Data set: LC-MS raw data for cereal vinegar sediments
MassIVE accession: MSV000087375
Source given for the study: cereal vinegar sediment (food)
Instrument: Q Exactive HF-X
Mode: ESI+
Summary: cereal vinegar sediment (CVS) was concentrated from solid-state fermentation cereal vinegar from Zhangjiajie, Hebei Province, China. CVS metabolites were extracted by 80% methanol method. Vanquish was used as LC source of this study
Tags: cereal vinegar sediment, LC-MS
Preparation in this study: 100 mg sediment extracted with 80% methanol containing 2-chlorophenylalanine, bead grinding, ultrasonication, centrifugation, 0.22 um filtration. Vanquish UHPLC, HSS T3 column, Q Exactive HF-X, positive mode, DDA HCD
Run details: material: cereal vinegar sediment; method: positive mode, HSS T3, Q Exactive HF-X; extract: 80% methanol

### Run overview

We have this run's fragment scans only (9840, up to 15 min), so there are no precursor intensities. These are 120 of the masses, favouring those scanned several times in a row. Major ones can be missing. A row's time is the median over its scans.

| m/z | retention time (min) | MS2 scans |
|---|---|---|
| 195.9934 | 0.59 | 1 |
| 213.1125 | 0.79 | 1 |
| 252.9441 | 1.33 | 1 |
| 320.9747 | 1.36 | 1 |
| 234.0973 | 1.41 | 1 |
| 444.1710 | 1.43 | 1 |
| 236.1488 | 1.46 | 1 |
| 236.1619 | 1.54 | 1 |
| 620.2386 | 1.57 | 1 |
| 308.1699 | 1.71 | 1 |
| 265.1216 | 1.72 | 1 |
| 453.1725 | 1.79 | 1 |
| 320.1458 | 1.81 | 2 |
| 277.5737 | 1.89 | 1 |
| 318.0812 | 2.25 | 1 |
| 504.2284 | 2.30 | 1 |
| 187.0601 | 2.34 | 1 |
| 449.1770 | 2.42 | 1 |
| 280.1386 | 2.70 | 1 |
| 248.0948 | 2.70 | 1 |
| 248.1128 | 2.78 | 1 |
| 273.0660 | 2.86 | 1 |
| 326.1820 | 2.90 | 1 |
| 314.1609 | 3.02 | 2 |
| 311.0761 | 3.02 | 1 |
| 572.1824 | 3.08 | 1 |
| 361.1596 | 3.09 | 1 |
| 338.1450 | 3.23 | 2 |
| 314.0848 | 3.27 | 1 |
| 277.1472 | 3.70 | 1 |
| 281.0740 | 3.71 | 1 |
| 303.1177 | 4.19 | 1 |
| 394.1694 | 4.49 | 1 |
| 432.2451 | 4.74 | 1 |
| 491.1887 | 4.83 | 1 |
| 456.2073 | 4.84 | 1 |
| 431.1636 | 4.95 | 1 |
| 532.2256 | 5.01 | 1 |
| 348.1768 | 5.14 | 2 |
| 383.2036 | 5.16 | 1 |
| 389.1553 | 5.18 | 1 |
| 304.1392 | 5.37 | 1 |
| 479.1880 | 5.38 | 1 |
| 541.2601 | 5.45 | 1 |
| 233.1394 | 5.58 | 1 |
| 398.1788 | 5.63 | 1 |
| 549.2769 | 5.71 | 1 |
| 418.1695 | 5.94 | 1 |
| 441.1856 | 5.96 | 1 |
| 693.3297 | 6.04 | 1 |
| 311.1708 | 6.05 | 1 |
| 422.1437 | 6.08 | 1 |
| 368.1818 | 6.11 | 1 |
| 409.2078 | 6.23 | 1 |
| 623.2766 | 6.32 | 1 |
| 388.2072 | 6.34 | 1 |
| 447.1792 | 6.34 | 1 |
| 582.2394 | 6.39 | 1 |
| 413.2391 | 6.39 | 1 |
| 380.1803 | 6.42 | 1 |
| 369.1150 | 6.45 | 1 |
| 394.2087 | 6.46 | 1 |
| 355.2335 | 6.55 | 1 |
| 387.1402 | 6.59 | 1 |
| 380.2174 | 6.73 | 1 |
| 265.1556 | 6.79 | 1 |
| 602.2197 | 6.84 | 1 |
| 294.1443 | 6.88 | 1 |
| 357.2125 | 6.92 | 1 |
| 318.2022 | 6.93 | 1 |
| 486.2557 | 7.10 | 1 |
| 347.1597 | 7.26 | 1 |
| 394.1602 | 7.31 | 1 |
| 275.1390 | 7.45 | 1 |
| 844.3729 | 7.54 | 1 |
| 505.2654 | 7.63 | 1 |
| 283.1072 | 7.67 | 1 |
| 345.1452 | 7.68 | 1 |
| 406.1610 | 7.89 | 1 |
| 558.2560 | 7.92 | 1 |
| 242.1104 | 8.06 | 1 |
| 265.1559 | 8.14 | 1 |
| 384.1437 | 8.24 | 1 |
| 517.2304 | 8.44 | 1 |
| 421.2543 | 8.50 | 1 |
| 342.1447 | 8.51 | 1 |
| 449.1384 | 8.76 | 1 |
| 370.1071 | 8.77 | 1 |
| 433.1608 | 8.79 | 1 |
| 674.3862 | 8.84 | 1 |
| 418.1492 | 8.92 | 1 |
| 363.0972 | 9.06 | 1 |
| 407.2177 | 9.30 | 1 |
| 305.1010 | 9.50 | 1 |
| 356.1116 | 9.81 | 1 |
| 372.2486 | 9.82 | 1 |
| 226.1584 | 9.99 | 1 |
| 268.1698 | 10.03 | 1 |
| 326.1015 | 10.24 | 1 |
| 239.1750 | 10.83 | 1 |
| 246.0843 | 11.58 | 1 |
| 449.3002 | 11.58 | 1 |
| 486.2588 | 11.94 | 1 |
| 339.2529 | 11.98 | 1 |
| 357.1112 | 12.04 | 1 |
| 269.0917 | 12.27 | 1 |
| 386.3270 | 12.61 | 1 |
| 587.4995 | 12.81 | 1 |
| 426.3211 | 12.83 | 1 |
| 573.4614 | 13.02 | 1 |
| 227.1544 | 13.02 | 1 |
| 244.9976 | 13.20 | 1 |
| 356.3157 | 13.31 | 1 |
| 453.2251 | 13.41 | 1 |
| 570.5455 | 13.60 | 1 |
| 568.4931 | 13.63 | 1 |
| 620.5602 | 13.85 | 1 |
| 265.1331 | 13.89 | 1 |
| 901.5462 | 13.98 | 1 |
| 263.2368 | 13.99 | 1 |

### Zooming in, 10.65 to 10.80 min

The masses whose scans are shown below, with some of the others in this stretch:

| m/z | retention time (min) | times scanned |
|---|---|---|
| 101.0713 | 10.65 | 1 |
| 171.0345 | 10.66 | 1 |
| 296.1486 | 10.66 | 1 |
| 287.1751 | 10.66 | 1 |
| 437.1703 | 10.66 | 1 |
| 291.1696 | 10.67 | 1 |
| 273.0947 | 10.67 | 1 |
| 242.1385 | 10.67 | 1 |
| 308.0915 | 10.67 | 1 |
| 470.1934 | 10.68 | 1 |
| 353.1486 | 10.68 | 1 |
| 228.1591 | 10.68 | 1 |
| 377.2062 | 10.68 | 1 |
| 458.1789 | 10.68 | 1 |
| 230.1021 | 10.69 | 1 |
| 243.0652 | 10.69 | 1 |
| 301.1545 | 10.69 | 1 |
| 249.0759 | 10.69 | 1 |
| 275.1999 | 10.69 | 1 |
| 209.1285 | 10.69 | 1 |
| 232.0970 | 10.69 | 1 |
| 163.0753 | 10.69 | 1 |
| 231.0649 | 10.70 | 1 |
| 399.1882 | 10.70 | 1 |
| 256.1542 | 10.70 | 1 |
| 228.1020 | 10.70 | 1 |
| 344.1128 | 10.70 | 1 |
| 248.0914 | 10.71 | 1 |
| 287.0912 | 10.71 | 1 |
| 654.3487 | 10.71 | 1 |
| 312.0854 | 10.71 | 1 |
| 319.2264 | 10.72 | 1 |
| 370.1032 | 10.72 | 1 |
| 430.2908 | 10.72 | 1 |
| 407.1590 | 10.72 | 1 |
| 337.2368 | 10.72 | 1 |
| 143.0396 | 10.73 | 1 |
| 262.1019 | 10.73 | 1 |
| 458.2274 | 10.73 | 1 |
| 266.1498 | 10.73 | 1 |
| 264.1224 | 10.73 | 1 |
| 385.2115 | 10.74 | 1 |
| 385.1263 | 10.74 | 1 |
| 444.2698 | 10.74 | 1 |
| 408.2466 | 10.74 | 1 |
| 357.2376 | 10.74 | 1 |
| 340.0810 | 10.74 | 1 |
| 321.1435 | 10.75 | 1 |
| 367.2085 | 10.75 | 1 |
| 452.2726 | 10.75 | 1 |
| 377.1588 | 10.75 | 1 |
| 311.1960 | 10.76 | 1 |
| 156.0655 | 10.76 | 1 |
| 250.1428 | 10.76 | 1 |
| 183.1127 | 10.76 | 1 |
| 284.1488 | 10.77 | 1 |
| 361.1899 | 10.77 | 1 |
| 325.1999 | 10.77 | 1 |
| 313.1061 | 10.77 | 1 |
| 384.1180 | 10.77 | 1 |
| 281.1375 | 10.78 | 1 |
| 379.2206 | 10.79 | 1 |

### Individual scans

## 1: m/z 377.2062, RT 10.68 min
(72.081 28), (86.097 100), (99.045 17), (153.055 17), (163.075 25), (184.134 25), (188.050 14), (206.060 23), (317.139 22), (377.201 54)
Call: Small ions: 99.045 C5H7O2+, 86.097 C5H12N+, 72.081 C4H10N+.

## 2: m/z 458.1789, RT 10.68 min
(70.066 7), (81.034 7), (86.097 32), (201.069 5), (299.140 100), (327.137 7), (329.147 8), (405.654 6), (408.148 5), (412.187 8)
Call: Small ions: 86.097 C5H12N+, 81.034 C5H5O+.

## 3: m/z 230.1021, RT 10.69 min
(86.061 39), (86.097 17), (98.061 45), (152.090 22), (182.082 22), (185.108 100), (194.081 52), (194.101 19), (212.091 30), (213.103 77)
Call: Composition C10H16NO5+; not identified further.

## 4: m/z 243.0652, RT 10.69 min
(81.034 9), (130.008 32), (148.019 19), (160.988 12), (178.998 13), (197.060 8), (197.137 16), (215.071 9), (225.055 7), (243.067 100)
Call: Neutral losses: H2O to 225.055, CO to 215.071, CH2O2 to 197.060. Small ions: 81.034 C5H5O+.

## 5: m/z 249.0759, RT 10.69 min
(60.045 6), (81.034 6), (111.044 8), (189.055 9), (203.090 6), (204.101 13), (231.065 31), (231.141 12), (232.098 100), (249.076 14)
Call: Composition C13H13O5+; not identified further. This scan alone may not settle the call. Some main peaks are unassigned, so the spectrum may be mixed.

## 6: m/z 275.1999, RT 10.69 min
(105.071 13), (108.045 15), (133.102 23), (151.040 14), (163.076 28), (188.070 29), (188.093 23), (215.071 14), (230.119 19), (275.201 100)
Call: Small ions: 133.102 C10H13+, 105.071 C8H9+.

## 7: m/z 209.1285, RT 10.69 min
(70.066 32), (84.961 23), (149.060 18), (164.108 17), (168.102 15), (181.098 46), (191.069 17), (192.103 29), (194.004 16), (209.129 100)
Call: Tentative composition C11H17N2O2+. Confidence 0.84.
Peaks:
m/z 209.129 C11H17N2O2+ (precursor)
m/z 192.103 C11H14NO2+ (NH3 lost)
m/z 181.098 C9H13N2O2+ (C2H4 lost)
m/z 168.102 C9H14NO2+ (C2H3N lost)
m/z 164.108 C10H14NO+ (CH3NO lost)
m/z 149.060 C9H9O2+ (C2H8N2 lost)
m/z 70.066 C4H8N+

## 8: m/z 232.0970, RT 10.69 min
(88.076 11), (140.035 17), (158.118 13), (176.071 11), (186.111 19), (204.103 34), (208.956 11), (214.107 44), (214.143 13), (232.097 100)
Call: Tentative composition C13H14NO3+.

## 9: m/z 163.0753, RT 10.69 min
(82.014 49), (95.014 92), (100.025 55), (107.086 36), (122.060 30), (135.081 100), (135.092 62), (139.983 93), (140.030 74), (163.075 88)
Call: Composition C10H11O2+; not identified further.

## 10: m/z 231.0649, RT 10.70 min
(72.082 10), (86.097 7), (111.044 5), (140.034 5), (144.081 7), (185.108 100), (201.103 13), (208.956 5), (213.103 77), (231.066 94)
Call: Composition C13H11O4+; not identified further. Another ion of the same compound would help confirm this.

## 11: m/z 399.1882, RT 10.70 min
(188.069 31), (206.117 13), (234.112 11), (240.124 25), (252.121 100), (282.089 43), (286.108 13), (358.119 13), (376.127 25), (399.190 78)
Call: No confident match or formula.

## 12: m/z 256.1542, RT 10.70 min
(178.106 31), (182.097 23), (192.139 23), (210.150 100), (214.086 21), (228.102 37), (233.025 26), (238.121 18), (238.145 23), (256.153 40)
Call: Tentative composition C13H22NO4+.

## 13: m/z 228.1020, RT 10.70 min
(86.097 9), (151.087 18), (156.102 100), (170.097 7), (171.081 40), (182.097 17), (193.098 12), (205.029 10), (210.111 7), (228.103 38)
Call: Tentative composition C14H14NO2+. The call may need more than this one scan.

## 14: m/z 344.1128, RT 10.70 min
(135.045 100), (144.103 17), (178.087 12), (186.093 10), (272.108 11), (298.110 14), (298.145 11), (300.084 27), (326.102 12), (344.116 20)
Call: Likely formula C18H17NO6 ([M+H]+, ion C18H18NO6+). Confidence 0.75.
Peaks:
m/z 344.116 C18H18NO6+ (precursor)
m/z 298.110 C17H16NO4+ (CH2O2 lost)
m/z 186.093 C12H12NO+
m/z 178.087 C10H12NO2+
m/z 135.045 C8H7O2+

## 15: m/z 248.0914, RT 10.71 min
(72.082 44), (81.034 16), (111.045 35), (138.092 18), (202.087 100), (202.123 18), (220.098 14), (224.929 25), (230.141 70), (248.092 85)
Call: Likely formula C13H13NO4 ([M+H]+, ion C13H14NO4+).

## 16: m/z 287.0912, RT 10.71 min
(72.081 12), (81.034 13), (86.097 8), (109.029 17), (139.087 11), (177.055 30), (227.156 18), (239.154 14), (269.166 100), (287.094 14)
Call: Tentative composition C16H15O5+.

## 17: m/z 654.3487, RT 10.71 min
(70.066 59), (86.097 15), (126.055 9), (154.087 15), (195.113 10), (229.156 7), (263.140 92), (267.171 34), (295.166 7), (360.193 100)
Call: Small ions: 154.087 C8H12NO2+, 126.055 C6H8NO2+, 86.097 C5H12N+, 70.066 C4H8N+.

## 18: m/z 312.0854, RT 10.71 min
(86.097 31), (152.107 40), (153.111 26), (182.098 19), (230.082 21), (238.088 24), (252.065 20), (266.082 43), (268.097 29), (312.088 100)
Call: Neutral losses: CO2 to 268.097, CH2O2 to 266.082, C2H4O2 to 252.065. Small ions: 152.107 C9H14NO+, 86.097 C5H12N+.

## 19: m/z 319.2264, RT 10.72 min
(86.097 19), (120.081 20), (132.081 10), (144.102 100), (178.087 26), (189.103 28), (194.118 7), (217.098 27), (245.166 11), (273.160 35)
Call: Small ions: 86.097 C5H12N+.

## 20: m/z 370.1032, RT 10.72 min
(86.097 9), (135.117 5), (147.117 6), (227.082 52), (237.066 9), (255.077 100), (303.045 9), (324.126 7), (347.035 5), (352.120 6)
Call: Tentative formulas, best first: C16H18F2N3O3S+ 0.56; C18H16N3O6+ 0.44. Top candidate: [M+H]+ of C16H17F2N3O3S. Under C16H18F2N3O3S+: peaks explained: 237.066 C14H9N2O2+, 227.082 C13H11N2O2+, 147.117 C11H15+, 135.117 C10H15+, 86.097 C5H12N+.

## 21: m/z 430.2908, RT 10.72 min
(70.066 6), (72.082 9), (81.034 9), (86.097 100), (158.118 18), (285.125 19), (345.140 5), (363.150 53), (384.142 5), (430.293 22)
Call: Likely formula C21H39N3O6 ([M+H]+, ion C21H40N3O6+). Another ion of the same compound would help confirm this. Confidence 0.90.
Peaks:
m/z 430.293 C21H40N3O6+ (precursor)
m/z 158.118 C8H16NO2+
m/z 86.097 C5H12N+
m/z 81.034 C5H5O+
m/z 72.082 C4H10N+
m/z 70.066 C4H8N+

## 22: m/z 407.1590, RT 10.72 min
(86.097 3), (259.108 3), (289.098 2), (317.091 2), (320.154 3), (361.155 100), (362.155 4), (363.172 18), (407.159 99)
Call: Neutral losses: CO2 to 363.172, CH2O2 to 361.155. Tentative formulas, best first: C15H27N4O7S+ 0.63; C23H23N2O5+ 0.29. Top candidate: [M+H]+ of C15H26N4O7S. Under C15H27N4O7S+: fragments: 363.172 C14H27N4O5S+, 361.155 C14H25N4O5S+.

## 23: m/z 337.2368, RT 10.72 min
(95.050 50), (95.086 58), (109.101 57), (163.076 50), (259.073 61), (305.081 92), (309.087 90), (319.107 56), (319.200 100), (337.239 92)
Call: Small ions: 109.101 C8H13+, 95.086 C7H11+, 95.050 C6H7O+.

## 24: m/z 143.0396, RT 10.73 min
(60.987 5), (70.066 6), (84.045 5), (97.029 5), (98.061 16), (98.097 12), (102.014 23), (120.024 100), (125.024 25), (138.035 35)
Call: Small ions: 98.061 C5H8NO+, 84.045 C4H6NO+, 70.066 C4H8N+.

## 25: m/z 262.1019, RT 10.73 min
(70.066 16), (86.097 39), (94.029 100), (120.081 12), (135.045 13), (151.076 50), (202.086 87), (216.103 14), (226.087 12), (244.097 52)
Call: Small ions: 120.081 C8H10N+, 94.029 C5H4NO+, 70.066 C4H8N+.

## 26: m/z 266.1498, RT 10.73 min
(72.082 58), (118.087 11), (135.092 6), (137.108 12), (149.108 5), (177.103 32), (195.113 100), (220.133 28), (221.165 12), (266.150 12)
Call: Neutral losses: C5H7NO3 to 137.108. Tentative formulas, best first: C13H20N3O3+ 0.56. Under C13H20N3O3+: assigned ions: 195.113 C10H15N2O2+, 177.103 C10H13N2O+, 149.108 C9H13N2+, 137.108 C8H13N2+, 135.092 C8H11N2+, 118.087 C5H12NO2+, 72.082 C4H10N+.

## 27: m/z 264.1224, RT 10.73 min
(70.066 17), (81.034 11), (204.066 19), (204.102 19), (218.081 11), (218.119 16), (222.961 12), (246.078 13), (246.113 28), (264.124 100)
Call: Tentative composition C14H18NO4+. Confidence 0.81.
Peaks:
m/z 264.124 C14H18NO4+ (precursor)
m/z 246.113 C14H16NO3+ (H2O lost)
m/z 218.119 C13H16NO2+ (CH2O2 lost)
m/z 218.081 C12H12NO3+ (C2H6O lost)
m/z 204.066 C11H10NO3+ (C3H8O lost)
m/z 81.034 C5H5O+
m/z 70.066 C4H8N+

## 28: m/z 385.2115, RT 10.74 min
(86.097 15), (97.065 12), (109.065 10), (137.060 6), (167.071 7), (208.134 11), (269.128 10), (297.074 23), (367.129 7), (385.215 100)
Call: Small ions: 137.060 C8H9O2+, 109.065 C7H9O+, 97.065 C6H9O+, 86.097 C5H12N+.

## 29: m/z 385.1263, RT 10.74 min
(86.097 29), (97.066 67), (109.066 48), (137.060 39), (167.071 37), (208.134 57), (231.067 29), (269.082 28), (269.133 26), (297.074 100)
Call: Small ions: 167.071 C9H11O3+, 97.066 C6H9O+, 86.097 C5H12N+.

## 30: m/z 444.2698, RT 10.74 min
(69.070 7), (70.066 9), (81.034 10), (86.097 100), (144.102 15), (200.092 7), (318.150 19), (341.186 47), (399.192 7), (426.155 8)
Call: Small ions: 144.102 C7H14NO2+, 86.097 C5H12N+, 81.034 C5H5O+, 70.066 C4H8N+, 69.070 C5H9+.

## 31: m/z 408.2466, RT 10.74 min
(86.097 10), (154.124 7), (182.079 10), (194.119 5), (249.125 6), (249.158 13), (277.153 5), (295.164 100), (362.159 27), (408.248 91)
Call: Likely formula C19H35N3O5 ([M+Na]+, ion C19H35N3NaO5+). Another ion of the same compound would help confirm this. Confidence 0.75.
Peaks:
m/z 408.248 C19H35N3NaO5+ (precursor)
m/z 295.164 C13H24N2NaO4+
m/z 277.153 C13H22N2NaO3+
m/z 249.158 C12H22N2NaO2+
m/z 194.119 C11H16NO2+
m/z 182.079 C7H13NNaO3+
m/z 154.124 C9H16NO+
m/z 86.097 C5H12N+

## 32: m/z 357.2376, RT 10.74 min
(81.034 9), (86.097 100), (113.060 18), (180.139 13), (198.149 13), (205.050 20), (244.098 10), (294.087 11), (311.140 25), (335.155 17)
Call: Tentative composition C18H33N2O5+. Confidence 0.63.
Peaks:
m/z 198.149 C11H20NO2+
m/z 180.139 C11H18NO+
m/z 113.060 C6H9O2+
m/z 86.097 C5H12N+
m/z 81.034 C5H5O+

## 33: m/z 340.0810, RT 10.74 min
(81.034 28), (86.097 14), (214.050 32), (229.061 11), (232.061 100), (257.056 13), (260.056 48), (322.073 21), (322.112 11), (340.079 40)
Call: Neutral losses: H2O to 322.073. Tentative formulas, best first: C10H18N3O8S+ 0.70. Top candidate: [M+H]+ of C10H17N3O8S. Under C10H18N3O8S+: assigned ions: 322.073 C10H16N3O7S+, 260.056 C5H14N3O7S+, 232.061 C4H14N3O6S+, 214.050 C4H12N3O5S+, 86.097 C5H12N+, 81.034 C5H5O+.

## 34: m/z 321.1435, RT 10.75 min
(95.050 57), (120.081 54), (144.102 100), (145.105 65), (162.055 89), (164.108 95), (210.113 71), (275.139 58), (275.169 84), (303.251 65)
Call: Neutral losses: CH2O2 to 275.139. Small ions: 164.108 C10H14NO+, 144.102 C7H14NO2+, 120.081 C8H10N+, 95.050 C6H7O+. Tentative formulas, best first: C16H21N2O5+ 0.18.

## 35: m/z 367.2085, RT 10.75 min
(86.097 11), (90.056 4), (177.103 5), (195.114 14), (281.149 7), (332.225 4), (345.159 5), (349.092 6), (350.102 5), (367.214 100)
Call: Small ions: 90.056 C3H8NO2+, 86.097 C5H12N+.

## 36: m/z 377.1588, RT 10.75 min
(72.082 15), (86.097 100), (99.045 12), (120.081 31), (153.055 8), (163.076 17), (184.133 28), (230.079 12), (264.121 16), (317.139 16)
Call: Neutral losses: C2H4O2 to 317.139. Small ions: 153.055 C8H9O3+, 120.081 C8H10N+, 99.045 C5H7O2+, 86.097 C5H12N+, 72.082 C4H10N+.

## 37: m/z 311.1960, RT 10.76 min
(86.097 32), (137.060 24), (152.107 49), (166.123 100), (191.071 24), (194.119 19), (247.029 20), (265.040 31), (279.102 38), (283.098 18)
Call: Tentative composition C16H27N2O4+. Confidence 0.54.
Peaks:
m/z 194.119 C11H16NO2+
m/z 166.123 C10H16NO+
m/z 152.107 C9H14NO+
m/z 137.060 C8H9O2+
m/z 86.097 C5H12N+

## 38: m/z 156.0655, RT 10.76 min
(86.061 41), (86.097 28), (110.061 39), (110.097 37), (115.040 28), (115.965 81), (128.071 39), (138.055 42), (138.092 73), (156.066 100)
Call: Tentative composition C7H10NO3+. The call may need more than this one scan.

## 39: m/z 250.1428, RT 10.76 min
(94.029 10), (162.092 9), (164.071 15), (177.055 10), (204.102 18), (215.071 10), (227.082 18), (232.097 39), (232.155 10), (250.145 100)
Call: Tentative composition C14H20NO3+. This scan alone may not settle the call. Confidence 0.68.
Peaks:
m/z 250.145 C14H20NO3+ (precursor)
m/z 204.102 C12H14NO2+ (C2H6O lost)
m/z 177.055 C10H9O3+ (C4H11N lost)
m/z 164.071 C9H10NO2+ (C5H10O lost)
m/z 162.092 C10H12NO+ (C4H8O2 lost)
m/z 94.029 C5H4NO+

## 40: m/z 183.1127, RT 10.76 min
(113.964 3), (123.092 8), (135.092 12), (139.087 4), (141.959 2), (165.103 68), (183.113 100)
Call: Composition C9H15N2O2+; not identified further. Confidence 0.99.
Peaks:
m/z 183.113 C9H15N2O2+ (precursor)
m/z 165.103 C9H13N2O+ (H2O lost)
m/z 139.087 C7H11N2O+ (C2H4O lost)
m/z 135.092 C8H11N2+ (CH4O2 lost)
m/z 123.092 C7H11N2+ (C2H4O2 lost)

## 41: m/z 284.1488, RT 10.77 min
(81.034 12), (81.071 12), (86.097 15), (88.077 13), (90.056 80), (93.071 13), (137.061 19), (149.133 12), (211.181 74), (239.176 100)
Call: Tentative composition C14H22NO5+. Another ion of the same compound would help confirm this. Confidence 0.51.
Peaks:
m/z 149.133 C11H17+
m/z 137.061 C8H9O2+
m/z 93.071 C7H9+
m/z 90.056 C3H8NO2+
m/z 88.077 C4H10NO+
m/z 86.097 C5H12N+
m/z 81.071 C6H9+
m/z 81.034 C5H5O+

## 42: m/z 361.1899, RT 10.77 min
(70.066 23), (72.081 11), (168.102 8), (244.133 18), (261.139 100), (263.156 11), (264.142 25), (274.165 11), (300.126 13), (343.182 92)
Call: Neutral losses: H2O to 343.182. Tentative formulas, best first: C23H25N2O2+ 0.65; C15H29N4O4S+ 0.09. Top candidate: [M+H]+ of C23H24N2O2. Under C23H25N2O2+: fragments: 343.182 C23H23N2O+, 263.156 C18H19N2+, 261.139 C18H17N2+, 72.081 C4H10N+, 70.066 C4H8N+.

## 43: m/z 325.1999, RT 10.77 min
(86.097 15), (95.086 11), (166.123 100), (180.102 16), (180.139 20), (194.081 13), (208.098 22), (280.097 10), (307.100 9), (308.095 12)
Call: Small ions: 166.123 C10H16NO+, 95.086 C7H11+, 86.097 C5H12N+.

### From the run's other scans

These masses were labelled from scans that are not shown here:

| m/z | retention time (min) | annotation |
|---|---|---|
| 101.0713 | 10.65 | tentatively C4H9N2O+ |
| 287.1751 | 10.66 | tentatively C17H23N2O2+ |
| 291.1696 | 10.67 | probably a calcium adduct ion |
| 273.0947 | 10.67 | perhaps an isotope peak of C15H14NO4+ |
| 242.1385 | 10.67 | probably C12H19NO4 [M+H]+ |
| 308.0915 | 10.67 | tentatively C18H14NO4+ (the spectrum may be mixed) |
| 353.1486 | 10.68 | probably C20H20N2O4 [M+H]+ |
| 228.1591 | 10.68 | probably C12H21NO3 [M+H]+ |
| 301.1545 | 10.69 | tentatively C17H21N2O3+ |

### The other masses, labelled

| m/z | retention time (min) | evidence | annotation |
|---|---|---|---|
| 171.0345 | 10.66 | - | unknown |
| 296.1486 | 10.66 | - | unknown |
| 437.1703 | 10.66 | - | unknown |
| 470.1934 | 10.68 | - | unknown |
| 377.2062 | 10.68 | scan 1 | unknown |
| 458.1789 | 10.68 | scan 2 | unknown |
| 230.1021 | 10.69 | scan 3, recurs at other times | probably C10H16NO5+ (perhaps background, or a peak's tail) |
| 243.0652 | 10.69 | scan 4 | unknown |
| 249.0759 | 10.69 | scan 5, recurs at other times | probably C13H13O5+ (the spectrum may be mixed) (perhaps background, or a peak's tail) |
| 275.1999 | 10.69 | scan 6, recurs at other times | unknown (perhaps background, or a peak's tail) |
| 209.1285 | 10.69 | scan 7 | tentatively C11H17N2O2+ |
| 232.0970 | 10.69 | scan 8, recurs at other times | tentatively C13H14NO3+ (perhaps background, or a peak's tail) |
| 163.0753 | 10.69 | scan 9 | probably C10H11O2+ |
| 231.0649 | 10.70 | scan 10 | probably C13H11O4+ |
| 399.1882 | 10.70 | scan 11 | unknown |
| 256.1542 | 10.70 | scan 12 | tentatively C13H22NO4+ |
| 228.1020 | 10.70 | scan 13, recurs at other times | tentatively C14H14NO2+ (perhaps background, or a peak's tail) |
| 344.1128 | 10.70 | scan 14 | probably C18H17NO6 [M+H]+ |
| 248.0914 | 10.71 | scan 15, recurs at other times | probably C13H13NO4 [M+H]+ (perhaps background, or a peak's tail) |
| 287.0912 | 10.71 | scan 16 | tentatively C16H15O5+ |
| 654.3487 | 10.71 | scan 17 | unknown |
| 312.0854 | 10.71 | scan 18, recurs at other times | unknown (perhaps background, or a peak's tail) |
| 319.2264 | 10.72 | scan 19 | unknown |
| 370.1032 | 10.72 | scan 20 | unknown |
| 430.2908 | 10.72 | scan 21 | probably C21H39N3O6 [M+H]+ |
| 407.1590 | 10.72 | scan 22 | unknown |
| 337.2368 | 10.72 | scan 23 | unknown |
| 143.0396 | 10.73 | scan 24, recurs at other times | unknown (perhaps background, or a peak's tail) |
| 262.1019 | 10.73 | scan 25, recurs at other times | unknown (perhaps background, or a peak's tail) |
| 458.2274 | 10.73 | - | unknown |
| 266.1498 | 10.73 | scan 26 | unknown |
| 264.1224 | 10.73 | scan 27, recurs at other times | tentatively C14H18NO4+ (perhaps background, or a peak's tail) |
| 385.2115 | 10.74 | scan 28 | unknown |
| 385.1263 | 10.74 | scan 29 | unknown |
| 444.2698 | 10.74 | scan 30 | unknown |
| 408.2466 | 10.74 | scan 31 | probably C19H35N3O5 [M+Na]+ |
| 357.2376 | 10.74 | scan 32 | tentatively C18H33N2O5+ |
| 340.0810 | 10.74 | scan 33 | unknown |
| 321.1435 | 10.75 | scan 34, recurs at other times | unknown (perhaps background, or a peak's tail) |
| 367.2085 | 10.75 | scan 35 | unknown |
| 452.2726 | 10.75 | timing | probably [M+Na]+ of the molecule that gives 430.2908 (C21H39N3O6) |
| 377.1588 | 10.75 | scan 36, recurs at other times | unknown (perhaps background, or a peak's tail) |
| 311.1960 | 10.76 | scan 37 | tentatively C16H27N2O4+ |
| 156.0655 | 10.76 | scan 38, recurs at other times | tentatively C7H10NO3+ (perhaps background, or a peak's tail) |
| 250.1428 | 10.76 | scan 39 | tentatively C14H20NO3+ |
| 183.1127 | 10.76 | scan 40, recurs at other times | C9H15N2O2+ (perhaps background, or a peak's tail) |
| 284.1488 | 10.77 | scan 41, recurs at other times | tentatively C14H22NO5+ (perhaps background, or a peak's tail) |
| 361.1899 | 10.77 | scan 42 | unknown |
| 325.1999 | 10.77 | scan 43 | unknown |
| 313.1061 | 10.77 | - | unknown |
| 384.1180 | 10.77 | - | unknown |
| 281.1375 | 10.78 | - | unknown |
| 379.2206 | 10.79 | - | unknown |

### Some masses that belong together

- At 10.72 min, 2 masses probably come from one molecule, C21H39N3O6: 430.2908 [M+H]+ and 452.2726 [M+Na]+.